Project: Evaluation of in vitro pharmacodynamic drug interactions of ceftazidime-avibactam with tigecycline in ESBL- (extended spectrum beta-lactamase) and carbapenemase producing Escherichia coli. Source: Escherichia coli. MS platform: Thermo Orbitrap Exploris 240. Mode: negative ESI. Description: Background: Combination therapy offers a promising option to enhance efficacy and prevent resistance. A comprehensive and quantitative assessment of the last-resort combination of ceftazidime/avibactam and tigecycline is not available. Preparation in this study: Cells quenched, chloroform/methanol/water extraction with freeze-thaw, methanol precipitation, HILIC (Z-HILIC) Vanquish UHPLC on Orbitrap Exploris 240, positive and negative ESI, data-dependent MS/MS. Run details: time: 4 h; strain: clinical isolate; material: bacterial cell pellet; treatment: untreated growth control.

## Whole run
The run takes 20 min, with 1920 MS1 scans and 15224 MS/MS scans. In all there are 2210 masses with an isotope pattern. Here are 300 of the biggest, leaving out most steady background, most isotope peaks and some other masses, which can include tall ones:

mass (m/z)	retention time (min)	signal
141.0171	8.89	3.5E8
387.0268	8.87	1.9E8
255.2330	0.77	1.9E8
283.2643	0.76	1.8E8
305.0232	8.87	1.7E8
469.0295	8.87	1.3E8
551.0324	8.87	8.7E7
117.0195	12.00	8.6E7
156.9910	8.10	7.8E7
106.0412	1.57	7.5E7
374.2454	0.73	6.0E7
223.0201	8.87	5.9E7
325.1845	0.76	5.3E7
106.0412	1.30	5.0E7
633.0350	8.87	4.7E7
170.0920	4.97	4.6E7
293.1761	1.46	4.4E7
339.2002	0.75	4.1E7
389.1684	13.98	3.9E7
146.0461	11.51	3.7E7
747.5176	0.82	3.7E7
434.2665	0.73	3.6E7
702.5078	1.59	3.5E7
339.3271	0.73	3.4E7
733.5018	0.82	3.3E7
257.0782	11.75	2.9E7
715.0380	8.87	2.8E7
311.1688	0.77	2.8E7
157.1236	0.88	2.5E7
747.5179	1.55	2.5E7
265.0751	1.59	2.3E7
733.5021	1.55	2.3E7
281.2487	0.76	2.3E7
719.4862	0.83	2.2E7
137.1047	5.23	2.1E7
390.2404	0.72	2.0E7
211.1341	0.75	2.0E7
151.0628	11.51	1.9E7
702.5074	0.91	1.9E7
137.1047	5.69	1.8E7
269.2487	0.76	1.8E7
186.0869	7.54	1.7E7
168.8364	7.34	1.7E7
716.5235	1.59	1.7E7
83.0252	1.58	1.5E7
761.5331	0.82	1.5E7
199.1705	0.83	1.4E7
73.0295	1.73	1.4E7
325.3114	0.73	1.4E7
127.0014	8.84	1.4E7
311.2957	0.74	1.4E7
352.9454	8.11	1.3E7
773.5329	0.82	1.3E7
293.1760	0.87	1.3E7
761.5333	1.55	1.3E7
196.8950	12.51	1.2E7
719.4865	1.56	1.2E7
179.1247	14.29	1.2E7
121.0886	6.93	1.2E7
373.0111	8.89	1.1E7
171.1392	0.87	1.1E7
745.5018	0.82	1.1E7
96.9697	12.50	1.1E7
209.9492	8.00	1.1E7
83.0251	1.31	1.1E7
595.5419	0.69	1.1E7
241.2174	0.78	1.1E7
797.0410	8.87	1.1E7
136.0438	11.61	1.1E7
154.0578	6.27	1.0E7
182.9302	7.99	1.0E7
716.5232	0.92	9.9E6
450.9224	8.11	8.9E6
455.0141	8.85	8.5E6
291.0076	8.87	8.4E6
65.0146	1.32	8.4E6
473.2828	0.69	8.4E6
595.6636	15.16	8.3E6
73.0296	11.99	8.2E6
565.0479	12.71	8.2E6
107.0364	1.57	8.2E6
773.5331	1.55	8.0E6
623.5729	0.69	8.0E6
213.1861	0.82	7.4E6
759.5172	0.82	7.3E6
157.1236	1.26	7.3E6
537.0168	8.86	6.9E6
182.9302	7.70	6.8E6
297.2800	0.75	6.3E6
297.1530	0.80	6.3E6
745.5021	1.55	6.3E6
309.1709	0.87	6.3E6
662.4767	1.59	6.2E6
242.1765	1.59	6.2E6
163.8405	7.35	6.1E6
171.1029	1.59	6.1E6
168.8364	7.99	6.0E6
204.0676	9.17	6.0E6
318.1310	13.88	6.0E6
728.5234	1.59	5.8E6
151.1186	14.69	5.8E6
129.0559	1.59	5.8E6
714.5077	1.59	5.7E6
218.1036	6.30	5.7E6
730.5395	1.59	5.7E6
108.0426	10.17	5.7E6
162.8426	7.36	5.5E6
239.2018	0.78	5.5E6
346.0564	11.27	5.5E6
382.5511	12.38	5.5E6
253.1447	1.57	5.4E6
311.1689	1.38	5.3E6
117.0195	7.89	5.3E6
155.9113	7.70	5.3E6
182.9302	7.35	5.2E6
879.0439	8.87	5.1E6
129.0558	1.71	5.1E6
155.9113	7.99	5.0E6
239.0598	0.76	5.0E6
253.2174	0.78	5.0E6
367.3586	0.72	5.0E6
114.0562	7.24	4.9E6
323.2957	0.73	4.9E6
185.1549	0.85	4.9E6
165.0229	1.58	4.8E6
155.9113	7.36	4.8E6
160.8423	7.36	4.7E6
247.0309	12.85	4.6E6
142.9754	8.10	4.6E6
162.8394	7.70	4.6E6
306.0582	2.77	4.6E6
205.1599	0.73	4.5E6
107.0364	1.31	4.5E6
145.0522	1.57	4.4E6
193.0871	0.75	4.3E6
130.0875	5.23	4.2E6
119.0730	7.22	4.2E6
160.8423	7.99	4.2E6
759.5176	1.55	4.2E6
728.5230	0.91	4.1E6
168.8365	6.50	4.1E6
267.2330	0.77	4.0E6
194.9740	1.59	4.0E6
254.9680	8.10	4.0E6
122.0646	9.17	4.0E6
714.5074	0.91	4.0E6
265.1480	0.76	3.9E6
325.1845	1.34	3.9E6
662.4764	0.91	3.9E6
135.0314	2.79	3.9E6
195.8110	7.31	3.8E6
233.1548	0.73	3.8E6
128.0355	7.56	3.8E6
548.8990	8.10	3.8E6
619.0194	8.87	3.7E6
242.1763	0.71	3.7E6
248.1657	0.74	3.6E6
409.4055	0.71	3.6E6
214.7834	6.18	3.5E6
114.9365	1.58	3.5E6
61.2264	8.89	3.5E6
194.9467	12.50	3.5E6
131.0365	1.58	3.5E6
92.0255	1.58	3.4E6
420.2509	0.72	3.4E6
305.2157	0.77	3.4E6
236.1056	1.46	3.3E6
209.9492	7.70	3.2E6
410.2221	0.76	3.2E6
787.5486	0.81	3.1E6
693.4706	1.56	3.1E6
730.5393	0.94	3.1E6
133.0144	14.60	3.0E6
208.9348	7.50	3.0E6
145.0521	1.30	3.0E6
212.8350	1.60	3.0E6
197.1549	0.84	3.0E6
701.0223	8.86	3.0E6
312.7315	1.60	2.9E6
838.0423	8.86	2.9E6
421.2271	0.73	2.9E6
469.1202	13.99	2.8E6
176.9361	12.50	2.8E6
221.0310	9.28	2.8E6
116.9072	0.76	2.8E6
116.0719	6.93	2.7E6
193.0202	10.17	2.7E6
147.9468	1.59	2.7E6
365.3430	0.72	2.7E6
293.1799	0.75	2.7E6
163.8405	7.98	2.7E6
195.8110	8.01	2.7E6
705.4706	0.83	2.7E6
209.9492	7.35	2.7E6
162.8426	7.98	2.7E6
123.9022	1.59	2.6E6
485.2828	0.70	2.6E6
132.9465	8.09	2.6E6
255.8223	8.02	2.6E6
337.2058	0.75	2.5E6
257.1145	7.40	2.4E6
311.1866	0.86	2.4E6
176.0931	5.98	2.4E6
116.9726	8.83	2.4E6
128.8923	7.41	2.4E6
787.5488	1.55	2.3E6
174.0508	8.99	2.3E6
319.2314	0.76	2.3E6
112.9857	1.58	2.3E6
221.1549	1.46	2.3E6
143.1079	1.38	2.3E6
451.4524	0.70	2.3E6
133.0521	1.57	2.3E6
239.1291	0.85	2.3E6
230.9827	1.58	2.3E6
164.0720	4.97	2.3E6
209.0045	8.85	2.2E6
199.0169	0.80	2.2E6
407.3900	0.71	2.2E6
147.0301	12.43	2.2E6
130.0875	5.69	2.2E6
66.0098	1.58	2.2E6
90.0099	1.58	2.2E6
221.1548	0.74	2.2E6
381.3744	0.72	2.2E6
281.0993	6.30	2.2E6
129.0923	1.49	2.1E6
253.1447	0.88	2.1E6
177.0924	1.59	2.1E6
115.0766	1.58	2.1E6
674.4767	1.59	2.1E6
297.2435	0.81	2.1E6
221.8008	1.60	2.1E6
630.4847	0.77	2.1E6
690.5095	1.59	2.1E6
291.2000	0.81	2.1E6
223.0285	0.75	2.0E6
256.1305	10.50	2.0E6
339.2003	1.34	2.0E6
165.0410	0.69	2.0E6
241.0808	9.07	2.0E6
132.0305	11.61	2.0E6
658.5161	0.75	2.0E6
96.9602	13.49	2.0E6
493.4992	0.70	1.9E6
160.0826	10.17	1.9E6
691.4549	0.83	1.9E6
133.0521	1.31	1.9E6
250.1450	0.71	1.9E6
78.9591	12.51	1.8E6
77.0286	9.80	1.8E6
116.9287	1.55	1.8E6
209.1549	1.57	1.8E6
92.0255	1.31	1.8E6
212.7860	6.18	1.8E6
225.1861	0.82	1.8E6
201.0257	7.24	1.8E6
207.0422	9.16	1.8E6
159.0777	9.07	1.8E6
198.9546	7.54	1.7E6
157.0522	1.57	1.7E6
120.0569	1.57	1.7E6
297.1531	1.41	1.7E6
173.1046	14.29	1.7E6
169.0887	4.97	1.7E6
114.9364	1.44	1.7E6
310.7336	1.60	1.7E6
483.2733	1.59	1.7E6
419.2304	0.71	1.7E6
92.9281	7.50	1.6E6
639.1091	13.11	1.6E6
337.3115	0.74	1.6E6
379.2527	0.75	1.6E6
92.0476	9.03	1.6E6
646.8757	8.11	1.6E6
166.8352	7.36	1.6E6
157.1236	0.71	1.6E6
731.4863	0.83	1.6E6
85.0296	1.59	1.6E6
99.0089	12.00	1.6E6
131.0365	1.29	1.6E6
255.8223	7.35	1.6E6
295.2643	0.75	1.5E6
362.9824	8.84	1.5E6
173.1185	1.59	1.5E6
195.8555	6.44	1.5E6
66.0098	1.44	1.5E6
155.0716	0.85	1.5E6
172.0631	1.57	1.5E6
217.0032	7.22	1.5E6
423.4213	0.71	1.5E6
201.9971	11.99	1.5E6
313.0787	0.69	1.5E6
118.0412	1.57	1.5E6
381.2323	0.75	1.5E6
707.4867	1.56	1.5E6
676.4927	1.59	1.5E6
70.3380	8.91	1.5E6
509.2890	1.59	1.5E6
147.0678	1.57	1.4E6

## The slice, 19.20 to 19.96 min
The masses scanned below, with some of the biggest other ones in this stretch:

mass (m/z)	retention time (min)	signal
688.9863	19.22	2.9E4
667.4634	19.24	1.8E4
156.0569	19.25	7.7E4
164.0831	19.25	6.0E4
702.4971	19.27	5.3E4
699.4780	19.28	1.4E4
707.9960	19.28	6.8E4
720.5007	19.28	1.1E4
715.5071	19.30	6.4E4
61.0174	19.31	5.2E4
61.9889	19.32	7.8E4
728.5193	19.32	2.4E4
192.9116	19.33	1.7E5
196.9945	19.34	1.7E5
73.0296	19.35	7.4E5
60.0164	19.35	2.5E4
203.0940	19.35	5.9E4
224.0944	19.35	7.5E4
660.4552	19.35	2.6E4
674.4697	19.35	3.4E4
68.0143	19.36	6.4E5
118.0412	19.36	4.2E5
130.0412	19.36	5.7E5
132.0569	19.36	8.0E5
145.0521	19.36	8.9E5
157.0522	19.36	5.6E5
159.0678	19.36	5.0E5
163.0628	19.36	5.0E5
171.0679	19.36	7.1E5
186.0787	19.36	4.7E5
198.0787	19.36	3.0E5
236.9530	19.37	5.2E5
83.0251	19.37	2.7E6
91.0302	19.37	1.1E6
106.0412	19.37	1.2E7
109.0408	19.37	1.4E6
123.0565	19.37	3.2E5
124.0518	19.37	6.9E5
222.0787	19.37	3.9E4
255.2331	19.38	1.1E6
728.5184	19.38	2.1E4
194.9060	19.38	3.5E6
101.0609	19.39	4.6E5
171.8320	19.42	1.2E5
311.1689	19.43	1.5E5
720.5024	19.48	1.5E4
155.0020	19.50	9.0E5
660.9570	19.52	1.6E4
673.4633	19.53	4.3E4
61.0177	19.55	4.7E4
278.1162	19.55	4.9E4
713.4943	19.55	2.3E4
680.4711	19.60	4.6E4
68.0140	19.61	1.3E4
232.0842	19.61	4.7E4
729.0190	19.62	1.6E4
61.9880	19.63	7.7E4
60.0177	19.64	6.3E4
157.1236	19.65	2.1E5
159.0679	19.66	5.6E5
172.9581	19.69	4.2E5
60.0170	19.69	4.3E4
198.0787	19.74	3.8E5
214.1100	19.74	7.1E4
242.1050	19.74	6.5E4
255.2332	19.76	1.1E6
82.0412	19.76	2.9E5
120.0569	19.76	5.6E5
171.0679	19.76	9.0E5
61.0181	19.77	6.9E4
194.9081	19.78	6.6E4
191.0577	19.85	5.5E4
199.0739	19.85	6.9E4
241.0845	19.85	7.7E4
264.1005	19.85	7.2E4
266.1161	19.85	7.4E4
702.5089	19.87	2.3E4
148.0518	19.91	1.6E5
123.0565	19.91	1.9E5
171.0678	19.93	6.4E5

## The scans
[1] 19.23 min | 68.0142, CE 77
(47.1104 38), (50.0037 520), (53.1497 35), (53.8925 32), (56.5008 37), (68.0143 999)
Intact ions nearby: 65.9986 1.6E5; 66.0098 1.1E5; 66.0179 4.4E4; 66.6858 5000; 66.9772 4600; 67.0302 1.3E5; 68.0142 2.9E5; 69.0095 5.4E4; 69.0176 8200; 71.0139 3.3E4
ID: Likely formula C3H3NO ([M-H]-, ion C3H2NO-). This scan alone may not settle the call.
Fragment ions: 50.0037: C3N- loss of H2O | 68.0143: C3H2NO- precursor
Chance of each structure for C3H3NO [M-H]-: 2-aminocycloprop-2-en-1-one, Nc1cc1=O 0.18 | Propiolamide, C#CC(N)=O 0.06 | 2-hydroxyprop-2-enenitrile, C=C(O)C#N 0.03 | none of these 0.73

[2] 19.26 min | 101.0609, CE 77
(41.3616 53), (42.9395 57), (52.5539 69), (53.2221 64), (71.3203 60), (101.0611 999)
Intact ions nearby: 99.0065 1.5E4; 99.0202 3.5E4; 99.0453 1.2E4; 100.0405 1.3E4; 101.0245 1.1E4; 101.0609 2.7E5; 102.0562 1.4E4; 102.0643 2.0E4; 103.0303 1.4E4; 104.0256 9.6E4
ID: Composition C5H9O2-; not identified further. This scan alone may not settle the call.

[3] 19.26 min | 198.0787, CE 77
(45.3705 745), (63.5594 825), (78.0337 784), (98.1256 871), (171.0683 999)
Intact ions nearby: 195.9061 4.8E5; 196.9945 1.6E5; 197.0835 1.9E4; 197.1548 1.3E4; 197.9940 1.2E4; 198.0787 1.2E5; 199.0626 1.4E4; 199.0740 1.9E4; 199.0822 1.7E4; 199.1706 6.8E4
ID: Tentative composition C10H8N5-. Some main peaks are unassigned, so the spectrum may be mixed.

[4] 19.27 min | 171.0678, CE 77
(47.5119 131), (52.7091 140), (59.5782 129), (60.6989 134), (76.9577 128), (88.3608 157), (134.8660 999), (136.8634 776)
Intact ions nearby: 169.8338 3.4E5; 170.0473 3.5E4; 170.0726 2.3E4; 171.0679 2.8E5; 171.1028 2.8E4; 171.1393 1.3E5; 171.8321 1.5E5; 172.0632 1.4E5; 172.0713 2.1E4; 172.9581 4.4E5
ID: Composition C9H7N4-; not identified further. This scan alone may not settle the call. Some main peaks are unassigned, so the spectrum may be mixed.

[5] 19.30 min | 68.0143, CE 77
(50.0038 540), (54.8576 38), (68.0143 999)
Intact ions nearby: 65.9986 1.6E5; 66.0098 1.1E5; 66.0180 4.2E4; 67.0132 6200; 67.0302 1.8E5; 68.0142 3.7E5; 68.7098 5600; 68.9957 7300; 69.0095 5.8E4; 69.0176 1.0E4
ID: Likely formula C3H3NO ([M-H]-, ion C3H2NO-). This scan alone may not settle the call.
Fragment ions: 50.0038: C3N- loss of H2O | 68.0143: C3H2NO- precursor
Chance of each structure for C3H3NO [M-H]-: Propiolamide, C#CC(N)=O 0.09 | 3-oxopropanenitrile, N#CCC=O 0.07 | 2-aminocycloprop-2-en-1-one, Nc1cc1=O 0.06 | Acetyl cyanide, CC(=O)C#N 0.05 | none of these 0.73

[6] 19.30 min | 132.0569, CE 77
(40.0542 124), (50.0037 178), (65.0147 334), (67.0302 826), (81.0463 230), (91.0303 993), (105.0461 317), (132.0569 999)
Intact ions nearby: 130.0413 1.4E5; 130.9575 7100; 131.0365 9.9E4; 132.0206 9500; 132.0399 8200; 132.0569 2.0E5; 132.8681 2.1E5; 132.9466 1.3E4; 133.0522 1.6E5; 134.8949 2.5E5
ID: Composition C7H6N3-; not identified further.
Fragment ions: 50.0037: C3N- loss of C4H6N2 | 65.0147: C3HN2- loss of C4H5N | 67.0302: C3H3N2- loss of C4H3N | 91.0303: C5H3N2- loss of C2H3N | 105.0461: C6H5N2- loss of HCN | 132.0569: C7H6N3- precursor

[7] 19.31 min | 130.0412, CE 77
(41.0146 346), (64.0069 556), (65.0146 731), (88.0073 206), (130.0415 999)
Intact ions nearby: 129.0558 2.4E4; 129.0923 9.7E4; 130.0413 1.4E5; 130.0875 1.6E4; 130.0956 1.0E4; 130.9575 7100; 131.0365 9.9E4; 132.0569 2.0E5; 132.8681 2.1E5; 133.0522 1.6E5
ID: Likely formula C7H5N3 ([M-H]-, ion C7H4N3-).
Fragment ions: 64.0069: C3N2-• | 65.0146: C3HN2- loss of C4H3N | 130.0415: C7H4N3- precursor
Chance of each structure for C7H5N3 [M-H]-: benzimidazol-2-imine, N=C1N=c2ccccc2=N1 0.07 | (4-iminocyclohexa-2,5-dien-1-ylidene)cyanamide, N#CN=C1C=CC(=N)C=C1 0.05 | Cc1[nH]c(C#N)cc1C#N (in silico) 0.03 | none of these 0.85

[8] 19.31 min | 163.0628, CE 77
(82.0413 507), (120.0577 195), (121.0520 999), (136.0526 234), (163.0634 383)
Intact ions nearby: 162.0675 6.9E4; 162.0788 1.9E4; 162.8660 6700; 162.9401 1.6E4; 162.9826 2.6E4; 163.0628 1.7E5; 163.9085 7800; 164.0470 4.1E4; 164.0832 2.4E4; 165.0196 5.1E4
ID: Likely formula C7H8N4O ([M-H]-, ion C7H7N4O-).
Fragment ions: 82.0413: C3H4N3- loss of C4H3NO | 120.0577: C6H6N3- loss of HNCO | 121.0520: C5H5N4- loss of C2H2O | 136.0526: C6H6N3O- loss of HCN | 163.0634: C7H7N4O- precursor

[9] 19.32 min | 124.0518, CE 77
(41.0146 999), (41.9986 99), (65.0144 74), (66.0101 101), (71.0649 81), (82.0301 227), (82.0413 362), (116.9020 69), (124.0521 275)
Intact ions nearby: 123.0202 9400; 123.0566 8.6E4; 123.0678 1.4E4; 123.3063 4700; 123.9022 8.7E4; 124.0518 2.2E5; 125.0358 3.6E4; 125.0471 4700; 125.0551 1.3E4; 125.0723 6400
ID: Composition C5H6N3O-; not identified further.
Fragment ions: 41.9986: CNO- loss of C4H6N2 | 65.0144: C3HN2- loss of C2H5NO | 82.0301: C4H4NO- loss of CH2N2 | 82.0413: C3H4N3- loss of C2H2O | 124.0521: C5H6N3O- precursor

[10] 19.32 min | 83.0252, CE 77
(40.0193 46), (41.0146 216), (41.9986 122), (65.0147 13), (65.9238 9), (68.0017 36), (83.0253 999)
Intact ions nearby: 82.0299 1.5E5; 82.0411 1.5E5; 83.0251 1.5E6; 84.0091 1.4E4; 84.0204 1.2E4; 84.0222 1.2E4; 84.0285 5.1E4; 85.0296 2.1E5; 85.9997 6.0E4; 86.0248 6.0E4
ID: Composition C3H3N2O-; not identified further.
Fragment ions: 40.0193: C2H2N- loss of HNCO | 41.9986: CNO- loss of C2H3N | 65.0147: C3HN2- loss of H2O | 68.0017: C2N2O-• | 83.0253: C3H3N2O- precursor

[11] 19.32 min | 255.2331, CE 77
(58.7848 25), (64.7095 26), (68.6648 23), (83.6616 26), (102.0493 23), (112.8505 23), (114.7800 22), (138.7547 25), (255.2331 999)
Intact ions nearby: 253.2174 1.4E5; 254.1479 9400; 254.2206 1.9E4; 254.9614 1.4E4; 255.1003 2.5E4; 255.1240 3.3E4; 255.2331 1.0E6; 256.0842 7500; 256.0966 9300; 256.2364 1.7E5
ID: Tentative composition C16H31O2-. This scan alone may not settle the call.

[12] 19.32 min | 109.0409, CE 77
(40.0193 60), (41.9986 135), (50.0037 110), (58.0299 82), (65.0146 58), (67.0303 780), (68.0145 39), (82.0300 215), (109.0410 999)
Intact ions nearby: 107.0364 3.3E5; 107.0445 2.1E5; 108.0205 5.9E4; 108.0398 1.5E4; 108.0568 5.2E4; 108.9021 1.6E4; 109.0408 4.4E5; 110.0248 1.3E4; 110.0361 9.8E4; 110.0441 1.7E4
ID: Composition C5H5N2O-; not identified further.
Fragment ions: 40.0193: C2H2N- loss of C3H3NO | 41.9986: CNO- loss of C4H5N | 50.0037: C3N- loss of C2H5NO | 65.0146: C3HN2- loss of C2H4O | 67.0303: C3H3N2- loss of C2H2O | 68.0145: C3H2NO- loss of C2H3N | 82.0300: C4H4NO- loss of HCN | 109.0410: C5H5N2O- precursor

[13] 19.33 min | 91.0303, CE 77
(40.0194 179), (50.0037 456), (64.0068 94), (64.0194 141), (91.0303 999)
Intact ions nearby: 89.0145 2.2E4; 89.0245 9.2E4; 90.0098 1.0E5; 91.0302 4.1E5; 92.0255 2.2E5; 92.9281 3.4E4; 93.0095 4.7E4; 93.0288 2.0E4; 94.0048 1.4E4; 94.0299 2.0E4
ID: Composition C5H3N2-; not identified further.
Fragment ions: 50.0037: C3N- loss of C2H3N | 64.0068: C3N2-• | 64.0194: C4H2N- loss of HCN | 91.0303: C5H3N2- precursor

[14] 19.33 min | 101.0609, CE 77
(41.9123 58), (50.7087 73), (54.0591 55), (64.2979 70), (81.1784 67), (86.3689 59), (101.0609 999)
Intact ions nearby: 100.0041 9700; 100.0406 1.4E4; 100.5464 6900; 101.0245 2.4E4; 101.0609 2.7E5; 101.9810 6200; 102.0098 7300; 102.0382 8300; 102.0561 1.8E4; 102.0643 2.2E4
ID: Composition C5H9O2-; not identified further. This scan alone may not settle the call.

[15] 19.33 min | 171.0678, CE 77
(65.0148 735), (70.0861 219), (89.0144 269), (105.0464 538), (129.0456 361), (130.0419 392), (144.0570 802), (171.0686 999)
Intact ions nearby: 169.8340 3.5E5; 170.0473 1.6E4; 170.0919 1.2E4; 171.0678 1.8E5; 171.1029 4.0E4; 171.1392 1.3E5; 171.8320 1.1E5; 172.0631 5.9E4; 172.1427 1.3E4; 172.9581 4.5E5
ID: Likely formula C9H8N4 ([M-H]-, ion C9H7N4-). This scan alone may not settle the call.
Fragment ions: 65.0148: C3HN2- | 105.0464: C6H5N2- loss of C3H2N2 | 129.0456: C8H5N2- loss of CH2N2 | 130.0419: C7H4N3- loss of C2H3N | 144.0570: C8H6N3- loss of HCN | 171.0686: C9H7N4- precursor
Chance of each structure for C9H8N4 [M-H]-: pentane-1,1,5,5-tetracarbonitrile, N#CC(C#N)CCCC(C#N)C#N 0.19 | 2-ethylpropane-1,1,3,3-tetracarbonitrile, CCC(C(C#N)C#N)C(C#N)C#N 0.05 | none of these 0.76

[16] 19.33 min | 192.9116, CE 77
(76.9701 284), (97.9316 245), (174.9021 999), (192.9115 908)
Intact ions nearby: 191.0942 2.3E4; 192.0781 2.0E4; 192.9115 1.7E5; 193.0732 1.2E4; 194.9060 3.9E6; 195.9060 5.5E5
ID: Reads as inorganic or metal-containing ion. This scan alone may not settle the call.

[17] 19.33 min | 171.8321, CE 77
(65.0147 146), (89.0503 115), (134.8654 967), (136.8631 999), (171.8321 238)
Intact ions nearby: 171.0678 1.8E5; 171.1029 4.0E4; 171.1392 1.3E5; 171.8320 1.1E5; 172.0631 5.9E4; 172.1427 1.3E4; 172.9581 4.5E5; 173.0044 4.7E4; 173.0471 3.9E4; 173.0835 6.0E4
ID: Reads as inorganic or metal-containing ion. This scan alone may not settle the call.

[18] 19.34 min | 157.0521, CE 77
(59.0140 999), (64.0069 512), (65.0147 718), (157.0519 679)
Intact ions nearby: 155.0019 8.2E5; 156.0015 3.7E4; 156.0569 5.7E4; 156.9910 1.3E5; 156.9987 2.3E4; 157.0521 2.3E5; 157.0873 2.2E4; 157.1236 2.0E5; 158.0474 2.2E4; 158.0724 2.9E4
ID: Likely formula C8H6N4 ([M-H]-, ion C8H5N4-). This scan alone may not settle the call. The spectrum may be mixed.
Fragment ions: 64.0069: C3N2-• | 65.0147: C3HN2- loss of C5H4N2 | 157.0519: C8H5N4- precursor
Chance of each structure for C8H6N4 [M-H]-: 5,6-dimethylpyrazine-2,3-dicarbonitrile, Cc1nc(C#N)c(C#N)nc1C 0.30 | none of these 0.70

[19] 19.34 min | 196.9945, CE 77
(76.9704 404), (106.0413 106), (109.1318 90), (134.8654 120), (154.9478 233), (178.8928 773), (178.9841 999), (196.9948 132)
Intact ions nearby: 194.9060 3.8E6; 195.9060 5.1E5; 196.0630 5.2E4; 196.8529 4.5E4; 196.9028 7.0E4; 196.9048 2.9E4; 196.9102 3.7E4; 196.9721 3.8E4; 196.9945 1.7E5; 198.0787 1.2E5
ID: Reads as inorganic or metal-containing ion. The spectrum may be mixed.

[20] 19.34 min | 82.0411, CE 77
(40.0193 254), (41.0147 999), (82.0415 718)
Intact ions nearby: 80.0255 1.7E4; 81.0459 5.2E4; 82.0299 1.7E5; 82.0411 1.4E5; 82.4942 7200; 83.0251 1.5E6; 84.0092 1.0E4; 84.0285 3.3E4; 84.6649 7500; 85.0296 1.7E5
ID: Composition C3H4N3-; not identified further.
Fragment ions: 40.0193: C2H2N- loss of CH2N2 | 82.0415: C3H4N3- precursor

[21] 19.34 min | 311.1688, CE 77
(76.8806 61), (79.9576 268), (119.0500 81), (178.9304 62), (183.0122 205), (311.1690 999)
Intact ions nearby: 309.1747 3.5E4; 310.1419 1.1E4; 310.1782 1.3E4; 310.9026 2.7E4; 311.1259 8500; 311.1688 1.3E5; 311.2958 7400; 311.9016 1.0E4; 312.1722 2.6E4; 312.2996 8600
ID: Likely formula C17H28O3S ([M-H]-, ion C17H27O3S-). Likely class: Benzene and substituted derivatives.
Fragment ions: 119.0500: C8H7O- | 183.0122: C8H7O3S- | 311.1690: C17H27O3S- precursor
Chance of each structure for C17H28O3S [M-H]-: C11-LAS, CCCCCCC(CCCC)c1ccc(S(=O)(=O)O)cc1 0.25 | 4-undecan-3-ylbenzenesulfonic acid, CCCCCCCCC(CC)c1ccc(S(=O)(=O)O)cc1 0.05 | none of these 0.70

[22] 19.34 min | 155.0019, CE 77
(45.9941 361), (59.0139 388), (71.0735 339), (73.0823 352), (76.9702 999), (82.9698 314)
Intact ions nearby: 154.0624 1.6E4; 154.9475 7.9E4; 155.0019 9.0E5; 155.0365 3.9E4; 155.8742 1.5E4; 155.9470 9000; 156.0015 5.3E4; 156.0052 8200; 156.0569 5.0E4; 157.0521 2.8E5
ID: Tentative composition C3H7O5S-.
Fragment ions: 59.0139: C2H3O2- loss of CH4O3S | 76.9702: CHO2S- loss of C2H6O3
Chance of each structure for C3H8O5S [M-H]-: methyl 2,2-dihydroxyethanesulfonate, COS(=O)(=O)CC(O)O 0.12 | none of these 0.88

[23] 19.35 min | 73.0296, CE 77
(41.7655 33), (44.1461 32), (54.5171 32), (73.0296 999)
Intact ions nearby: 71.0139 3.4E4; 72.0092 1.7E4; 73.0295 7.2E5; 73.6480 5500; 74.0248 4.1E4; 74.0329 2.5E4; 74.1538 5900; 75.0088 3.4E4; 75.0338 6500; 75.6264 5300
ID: Tentative composition C3H5O2-. This scan alone may not settle the call.

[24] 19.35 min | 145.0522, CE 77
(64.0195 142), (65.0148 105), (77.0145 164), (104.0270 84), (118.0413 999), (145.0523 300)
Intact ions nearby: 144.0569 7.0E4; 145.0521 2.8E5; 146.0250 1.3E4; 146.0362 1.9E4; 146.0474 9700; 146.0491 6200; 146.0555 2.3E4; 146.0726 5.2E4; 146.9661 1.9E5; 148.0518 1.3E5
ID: Likely formula C7H6N4 ([M-H]-, ion C7H5N4-). This scan alone may not settle the call.
Fragment ions: 64.0195: C4H2N- loss of C3H3N3 | 65.0148: C3HN2- loss of C4H4N2 | 77.0145: C4HN2- loss of C3H4N2 | 118.0413: C6H4N3- loss of HCN | 145.0523: C7H5N4- precursor

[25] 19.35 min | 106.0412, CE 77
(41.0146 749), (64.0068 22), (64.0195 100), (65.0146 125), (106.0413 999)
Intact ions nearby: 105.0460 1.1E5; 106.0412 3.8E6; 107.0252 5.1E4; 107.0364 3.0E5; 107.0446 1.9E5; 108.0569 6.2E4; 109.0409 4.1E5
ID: Composition C5H4N3-; not identified further.
Fragment ions: 64.0195: C4H2N- loss of CH2N2 | 65.0146: C3HN2- loss of C2H3N | 106.0413: C5H4N3- precursor

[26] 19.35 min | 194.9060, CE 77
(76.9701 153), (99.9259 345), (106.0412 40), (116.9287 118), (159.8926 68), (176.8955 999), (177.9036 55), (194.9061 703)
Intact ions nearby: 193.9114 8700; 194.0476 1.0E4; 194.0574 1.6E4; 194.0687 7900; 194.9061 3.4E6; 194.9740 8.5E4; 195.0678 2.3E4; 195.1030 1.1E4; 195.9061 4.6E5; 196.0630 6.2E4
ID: Reads as inorganic or metal-containing ion.

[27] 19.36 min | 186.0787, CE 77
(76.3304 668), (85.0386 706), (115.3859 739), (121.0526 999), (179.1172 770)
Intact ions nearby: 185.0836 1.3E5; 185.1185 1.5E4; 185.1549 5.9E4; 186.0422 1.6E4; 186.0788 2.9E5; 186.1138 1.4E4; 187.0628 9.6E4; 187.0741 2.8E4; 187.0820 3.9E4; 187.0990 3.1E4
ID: Composition C9H8N5-; not identified further. This scan alone may not settle the call. Some main peaks are unassigned, so the spectrum may be mixed.

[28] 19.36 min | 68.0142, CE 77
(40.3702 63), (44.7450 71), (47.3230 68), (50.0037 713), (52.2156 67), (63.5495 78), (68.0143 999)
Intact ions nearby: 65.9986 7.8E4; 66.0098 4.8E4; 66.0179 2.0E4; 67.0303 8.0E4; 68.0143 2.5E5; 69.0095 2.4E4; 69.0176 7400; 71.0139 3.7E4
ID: Likely formula C3H3NO ([M-H]-, ion C3H2NO-). This scan alone may not settle the call.
Fragment ions: 50.0037: C3N- loss of H2O | 68.0143: C3H2NO- precursor

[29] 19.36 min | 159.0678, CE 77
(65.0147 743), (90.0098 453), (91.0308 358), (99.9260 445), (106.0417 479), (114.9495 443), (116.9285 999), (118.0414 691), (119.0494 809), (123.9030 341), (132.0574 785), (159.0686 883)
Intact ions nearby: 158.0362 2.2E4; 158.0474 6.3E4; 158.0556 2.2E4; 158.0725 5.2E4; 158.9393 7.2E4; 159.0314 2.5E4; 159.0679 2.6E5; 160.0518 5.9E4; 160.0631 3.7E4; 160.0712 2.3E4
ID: Likely formula C8H8N4 ([M-H]-, ion C8H7N4-).
Fragment ions: 65.0147: C3HN2- loss of C5H6N2 | 90.0098: C4N3- loss of C4H7N | 91.0308: C5H3N2- loss of C3H4N2 | 106.0417: C5H4N3- loss of C3H3N | 118.0414: C6H4N3- loss of C2H3N | 119.0494: C6H5N3-• | 132.0574: C7H6N3- loss of HCN | 159.0686: C8H7N4- precursor

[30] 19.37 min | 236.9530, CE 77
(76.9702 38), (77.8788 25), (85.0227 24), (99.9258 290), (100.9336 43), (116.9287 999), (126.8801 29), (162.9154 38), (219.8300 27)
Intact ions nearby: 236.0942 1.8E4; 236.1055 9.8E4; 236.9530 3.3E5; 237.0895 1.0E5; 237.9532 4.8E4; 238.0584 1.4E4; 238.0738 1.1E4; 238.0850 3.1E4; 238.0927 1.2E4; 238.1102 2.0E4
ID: Reads as inorganic or metal-containing ion. This scan alone may not settle the call.

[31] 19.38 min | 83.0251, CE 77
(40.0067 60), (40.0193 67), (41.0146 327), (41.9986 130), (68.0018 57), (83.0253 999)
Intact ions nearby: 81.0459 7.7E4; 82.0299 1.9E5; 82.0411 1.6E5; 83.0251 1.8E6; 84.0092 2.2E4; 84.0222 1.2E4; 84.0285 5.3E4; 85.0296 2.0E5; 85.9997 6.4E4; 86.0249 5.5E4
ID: Composition C3H3N2O-; not identified further.
Fragment ions: 40.0193: C2H2N- loss of HNCO | 41.9986: CNO- loss of C2H3N | 68.0018: C2N2O-• | 83.0253: C3H3N2O- precursor

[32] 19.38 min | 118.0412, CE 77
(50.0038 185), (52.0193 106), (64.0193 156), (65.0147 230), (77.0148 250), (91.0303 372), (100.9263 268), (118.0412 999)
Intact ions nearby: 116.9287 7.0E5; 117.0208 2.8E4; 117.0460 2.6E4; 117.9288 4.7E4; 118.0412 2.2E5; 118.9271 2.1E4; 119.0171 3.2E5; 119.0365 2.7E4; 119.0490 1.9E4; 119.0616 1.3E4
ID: Likely formula C6H5N3 ([M-H]-, ion C6H4N3-).
Fragment ions: 50.0038: C3N- loss of C3H4N2 | 52.0193: C3H2N- loss of C3H2N2 | 64.0193: C4H2N- loss of C2H2N2 | 65.0147: C3HN2- loss of C3H3N | 77.0148: C4HN2- loss of C2H3N | 91.0303: C5H3N2- loss of HCN | 118.0412: C6H4N3- precursor
Chance of each structure for C6H5N3 [M-H]-: 5H-pyrrolo[2,3-b]pyrazine, c1cnc2[nH]ccc2n1 0.07 | propane-1,1,3-tricarbonitrile, N#CCCC(C#N)C#N 0.05 | Pyrazolopyrimidine, c1cnc2ccnn2c1 0.03 | none of these 0.85

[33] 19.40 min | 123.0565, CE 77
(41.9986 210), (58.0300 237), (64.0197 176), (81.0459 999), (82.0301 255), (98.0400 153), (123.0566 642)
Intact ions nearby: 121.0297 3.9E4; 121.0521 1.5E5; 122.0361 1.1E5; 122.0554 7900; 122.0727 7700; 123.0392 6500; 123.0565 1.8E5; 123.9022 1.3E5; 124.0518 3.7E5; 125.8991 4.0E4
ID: Likely formula C6H8N2O ([M-H]-, ion C6H7N2O-).
Fragment ions: 41.9986: CNO- loss of C5H7N | 58.0300: C2H4NO- loss of C4H3N | 64.0197: C4H2N- loss of C2H5NO | 81.0459: C4H5N2- loss of C2H2O | 82.0301: C4H4NO- loss of C2H3N | 123.0566: C6H7N2O- precursor
Chance of each structure for C6H8N2O [M-H]-: 2-methyl-4-methylidene-1H-pyrimidin-6-one, C=C1CC(=O)NC(C)=N1 0.15 | N-[(E)-1-cyanoprop-1-en-2-yl]acetamide, CC(=O)NC(C)=CC#N 0.15 | N-(2H-pyrrol-5-yl)acetamide, CC(=O)NC1=NCC=C1 0.15 | none of these 0.55

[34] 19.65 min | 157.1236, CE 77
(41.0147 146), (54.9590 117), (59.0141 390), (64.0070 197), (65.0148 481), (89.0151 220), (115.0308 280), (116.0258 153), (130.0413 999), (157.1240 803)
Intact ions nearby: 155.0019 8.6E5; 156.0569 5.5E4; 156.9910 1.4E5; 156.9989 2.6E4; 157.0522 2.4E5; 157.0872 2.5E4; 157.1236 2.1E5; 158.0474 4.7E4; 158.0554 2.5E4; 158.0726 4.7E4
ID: Likely formula C9H18O2 ([M-H]-, ion C9H17O2-). Some main peaks are unassigned, so the spectrum may be mixed. The spectrum may be mixed.

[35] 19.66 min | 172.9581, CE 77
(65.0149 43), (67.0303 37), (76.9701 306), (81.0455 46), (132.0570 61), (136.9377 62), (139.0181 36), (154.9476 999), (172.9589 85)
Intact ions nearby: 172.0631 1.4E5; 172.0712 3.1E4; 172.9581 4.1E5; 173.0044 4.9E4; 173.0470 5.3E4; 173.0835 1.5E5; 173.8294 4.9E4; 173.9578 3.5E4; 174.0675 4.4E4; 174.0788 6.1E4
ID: Reads as inorganic or metal-containing ion. This scan alone may not settle the call.

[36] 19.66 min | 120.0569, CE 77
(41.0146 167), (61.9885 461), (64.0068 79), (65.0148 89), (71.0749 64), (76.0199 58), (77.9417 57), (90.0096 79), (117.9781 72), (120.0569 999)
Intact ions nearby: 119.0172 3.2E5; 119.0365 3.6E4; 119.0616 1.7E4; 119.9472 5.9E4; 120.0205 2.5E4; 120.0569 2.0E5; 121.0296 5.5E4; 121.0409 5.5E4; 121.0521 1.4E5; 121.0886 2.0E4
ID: Tentative composition C6H6N3-.

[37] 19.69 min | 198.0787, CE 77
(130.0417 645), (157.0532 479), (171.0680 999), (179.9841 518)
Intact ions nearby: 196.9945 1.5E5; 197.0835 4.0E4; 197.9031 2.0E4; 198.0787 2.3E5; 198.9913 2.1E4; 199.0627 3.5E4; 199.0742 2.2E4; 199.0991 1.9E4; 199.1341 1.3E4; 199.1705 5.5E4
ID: Likely formula C10H9N5 ([M-H]-, ion C10H8N5-).
Fragment ions: 130.0417: C7H4N3- loss of C3H4N2 | 171.0680: C9H7N4- loss of HCN

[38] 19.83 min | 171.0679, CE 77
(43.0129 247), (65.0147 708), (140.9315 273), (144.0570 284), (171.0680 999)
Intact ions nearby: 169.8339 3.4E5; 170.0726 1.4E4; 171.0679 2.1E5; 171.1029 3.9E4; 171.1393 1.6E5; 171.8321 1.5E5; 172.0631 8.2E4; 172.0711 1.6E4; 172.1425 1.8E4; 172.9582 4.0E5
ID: Likely formula C9H8N4 ([M-H]-, ion C9H7N4-).
Fragment ions: 65.0147: C3HN2- | 144.0570: C8H6N3- loss of HCN | 171.0680: C9H7N4- precursor
Chance of each structure for C9H8N4 [M-H]-: 2-(2-phenylhydrazinyl)propanedinitrile, N#CC(C#N)NNc1ccccc1 0.06 | CC(CC(C#N)C#N)C(C#N)C#N (in silico) 0.05 | none of these 0.89

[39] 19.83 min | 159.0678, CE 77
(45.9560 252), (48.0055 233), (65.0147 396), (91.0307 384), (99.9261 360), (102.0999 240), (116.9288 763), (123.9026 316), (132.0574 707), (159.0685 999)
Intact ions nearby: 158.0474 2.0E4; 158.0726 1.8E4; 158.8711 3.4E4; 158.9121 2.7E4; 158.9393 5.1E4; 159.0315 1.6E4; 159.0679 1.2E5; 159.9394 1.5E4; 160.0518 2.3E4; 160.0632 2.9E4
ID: Tentative composition C8H7N4-. The spectrum may be mixed.

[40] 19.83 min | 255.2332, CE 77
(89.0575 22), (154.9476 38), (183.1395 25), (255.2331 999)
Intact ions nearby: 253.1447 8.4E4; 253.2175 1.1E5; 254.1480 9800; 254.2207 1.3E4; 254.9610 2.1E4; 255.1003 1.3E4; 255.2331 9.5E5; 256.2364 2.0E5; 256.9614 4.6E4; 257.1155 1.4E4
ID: Tentative composition C16H31O2-.

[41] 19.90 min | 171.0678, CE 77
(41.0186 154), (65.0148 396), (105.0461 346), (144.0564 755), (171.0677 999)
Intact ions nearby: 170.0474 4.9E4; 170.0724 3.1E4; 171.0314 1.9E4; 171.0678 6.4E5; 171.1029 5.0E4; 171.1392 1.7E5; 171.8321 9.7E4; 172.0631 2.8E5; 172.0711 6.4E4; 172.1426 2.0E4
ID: Composition C9H7N4-; not identified further.
Fragment ions: 65.0148: C3HN2- | 105.0461: C6H5N2- loss of C3H2N2 | 144.0564: C8H6N3- loss of HCN | 171.0677: C9H7N4- precursor

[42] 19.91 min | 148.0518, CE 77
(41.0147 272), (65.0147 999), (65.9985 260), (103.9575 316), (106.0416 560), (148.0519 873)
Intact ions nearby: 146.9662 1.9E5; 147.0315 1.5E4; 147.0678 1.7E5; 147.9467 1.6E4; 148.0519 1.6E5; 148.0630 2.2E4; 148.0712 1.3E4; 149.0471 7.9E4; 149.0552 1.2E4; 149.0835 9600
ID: Likely formula C7H7N3O ([M-H]-, ion C7H6N3O-).
Fragment ions: 65.0147: C3HN2- loss of C4H5NO | 65.9985: C3NO- loss of C4H6N2 | 106.0416: C5H4N3- loss of C2H2O | 148.0519: C7H6N3O- precursor
Chance of each structure for C7H7N3O [M-H]-: 5-methyl-1H-pyrazolo[1,5-a]pyrimidin-7-one, Cc1cc(=O)n2[nH]ccc2n1 0.10 | 4-amino-6-methyl-2-oxo-1H-pyridine-3-carbonitrile, Cc1cc(N)c(C#N)c(=O)[nH]1 0.03 | none of these 0.87

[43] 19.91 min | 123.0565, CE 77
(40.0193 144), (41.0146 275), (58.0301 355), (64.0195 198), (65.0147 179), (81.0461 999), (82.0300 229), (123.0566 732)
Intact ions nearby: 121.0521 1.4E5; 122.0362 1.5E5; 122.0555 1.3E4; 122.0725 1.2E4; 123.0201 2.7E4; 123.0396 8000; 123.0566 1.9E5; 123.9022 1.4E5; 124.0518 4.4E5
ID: Likely formula C6H8N2O ([M-H]-, ion C6H7N2O-).
Fragment ions: 40.0193: C2H2N- loss of C4H5NO | 58.0301: C2H4NO- loss of C4H3N | 64.0195: C4H2N- loss of C2H5NO | 65.0147: C3HN2- loss of C3H6O | 81.0461: C4H5N2- loss of C2H2O | 82.0300: C4H4NO- loss of C2H3N | 123.0566: C6H7N2O- precursor
Chance of each structure for C6H8N2O [M-H]-: 2-methyl-4-methylidene-1H-pyrimidin-6-one, C=C1CC(=O)NC(C)=N1 0.15 | N-[(E)-1-cyanoprop-1-en-2-yl]acetamide, CC(=O)NC(C)=CC#N 0.15 | N-(2H-pyrrol-5-yl)acetamide, CC(=O)NC1=NCC=C1 0.15 | none of these 0.55

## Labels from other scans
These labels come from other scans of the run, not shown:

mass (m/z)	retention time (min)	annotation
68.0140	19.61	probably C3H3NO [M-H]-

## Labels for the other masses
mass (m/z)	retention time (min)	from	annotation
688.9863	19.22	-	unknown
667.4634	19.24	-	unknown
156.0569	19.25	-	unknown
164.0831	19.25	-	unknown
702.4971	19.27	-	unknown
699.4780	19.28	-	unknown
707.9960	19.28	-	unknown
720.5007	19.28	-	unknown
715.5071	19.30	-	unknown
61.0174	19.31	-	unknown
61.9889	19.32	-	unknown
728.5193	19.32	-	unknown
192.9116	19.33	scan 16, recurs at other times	probably an inorganic or metal-containing ion (perhaps background, or a peak's tail)
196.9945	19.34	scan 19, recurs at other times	probably an inorganic or metal-containing ion (perhaps background, or a peak's tail)
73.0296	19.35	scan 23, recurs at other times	tentatively C3H5O2- (perhaps background, or a peak's tail)
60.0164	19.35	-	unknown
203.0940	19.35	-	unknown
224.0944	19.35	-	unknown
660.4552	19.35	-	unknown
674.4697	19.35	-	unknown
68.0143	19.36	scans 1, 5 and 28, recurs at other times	probably C3H3NO [M-H]- (perhaps background, or a peak's tail)
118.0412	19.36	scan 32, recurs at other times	probably C6H5N3 [M-H]- (perhaps background, or a peak's tail)
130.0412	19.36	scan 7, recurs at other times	probably C7H5N3 [M-H]- (perhaps background, or a peak's tail)
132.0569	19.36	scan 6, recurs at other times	C7H6N3- (perhaps background, or a peak's tail)
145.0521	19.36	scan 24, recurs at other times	probably C7H6N4 [M-H]- (perhaps background, or a peak's tail)
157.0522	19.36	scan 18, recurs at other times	probably C8H6N4 [M-H]- (the spectrum may be mixed) (perhaps background, or a peak's tail)
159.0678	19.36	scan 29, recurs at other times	probably C8H8N4 [M-H]- (perhaps background, or a peak's tail)
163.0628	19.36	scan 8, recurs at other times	probably C7H8N4O [M-H]- (perhaps background, or a peak's tail)
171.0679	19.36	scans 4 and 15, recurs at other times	probably C9H8N4 [M-H]- (perhaps background, or a peak's tail)
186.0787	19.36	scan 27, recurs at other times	probably C9H8N5- (the spectrum may be mixed) (perhaps background, or a peak's tail)
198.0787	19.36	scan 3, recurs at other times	tentatively C10H8N5- (the spectrum may be mixed) (perhaps background, or a peak's tail)
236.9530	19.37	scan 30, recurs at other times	probably an inorganic or metal-containing ion (perhaps background, or a peak's tail)
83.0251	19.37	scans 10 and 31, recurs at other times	C3H3N2O- (perhaps background, or a peak's tail)
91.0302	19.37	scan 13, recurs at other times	C5H3N2- (perhaps background, or a peak's tail)
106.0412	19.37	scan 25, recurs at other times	C5H4N3- (perhaps background, or a peak's tail)
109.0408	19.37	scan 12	C5H5N2O-
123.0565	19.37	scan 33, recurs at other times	probably C6H8N2O [M-H]- (perhaps background, or a peak's tail)
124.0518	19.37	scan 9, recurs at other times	C5H6N3O- (perhaps background, or a peak's tail)
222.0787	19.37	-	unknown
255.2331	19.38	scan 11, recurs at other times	tentatively C16H31O2- (perhaps background, or a peak's tail)
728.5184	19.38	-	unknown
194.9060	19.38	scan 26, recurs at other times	probably an inorganic or metal-containing ion (perhaps background, or a peak's tail)
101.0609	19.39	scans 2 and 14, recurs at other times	probably C5H9O2- (perhaps background, or a peak's tail)
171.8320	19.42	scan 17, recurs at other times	probably an inorganic or metal-containing ion (perhaps background, or a peak's tail)
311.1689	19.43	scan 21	probably C17H28O3S [M-H]-
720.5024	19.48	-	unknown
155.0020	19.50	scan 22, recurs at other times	tentatively C3H7O5S- (perhaps background, or a peak's tail)
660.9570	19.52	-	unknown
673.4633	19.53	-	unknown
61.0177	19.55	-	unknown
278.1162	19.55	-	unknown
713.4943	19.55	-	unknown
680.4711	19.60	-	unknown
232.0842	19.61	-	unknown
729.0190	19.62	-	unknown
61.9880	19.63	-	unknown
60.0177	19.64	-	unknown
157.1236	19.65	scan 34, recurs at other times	probably C9H18O2 [M-H]- (the spectrum may be mixed) (perhaps background, or a peak's tail)
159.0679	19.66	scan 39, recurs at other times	tentatively C8H7N4- (the spectrum may be mixed) (perhaps background, or a peak's tail)
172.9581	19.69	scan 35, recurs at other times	probably an inorganic or metal-containing ion (perhaps background, or a peak's tail)
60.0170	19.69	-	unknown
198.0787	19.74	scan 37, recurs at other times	probably C10H9N5 [M-H]- (perhaps background, or a peak's tail)
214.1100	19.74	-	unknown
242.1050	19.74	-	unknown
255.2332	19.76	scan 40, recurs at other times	tentatively C16H31O2- (perhaps background, or a peak's tail)
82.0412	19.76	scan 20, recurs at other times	C3H4N3- (perhaps background, or a peak's tail)
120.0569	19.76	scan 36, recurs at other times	tentatively C6H6N3- (perhaps background, or a peak's tail)
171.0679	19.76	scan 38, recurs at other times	probably C9H8N4 [M-H]- (perhaps background, or a peak's tail)
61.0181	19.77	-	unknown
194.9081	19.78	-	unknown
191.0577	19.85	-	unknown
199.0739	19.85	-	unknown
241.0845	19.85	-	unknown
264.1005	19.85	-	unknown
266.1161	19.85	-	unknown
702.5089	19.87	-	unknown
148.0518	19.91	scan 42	probably C7H7N3O [M-H]-
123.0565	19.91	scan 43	probably C6H8N2O [M-H]-
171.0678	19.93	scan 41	C9H7N4-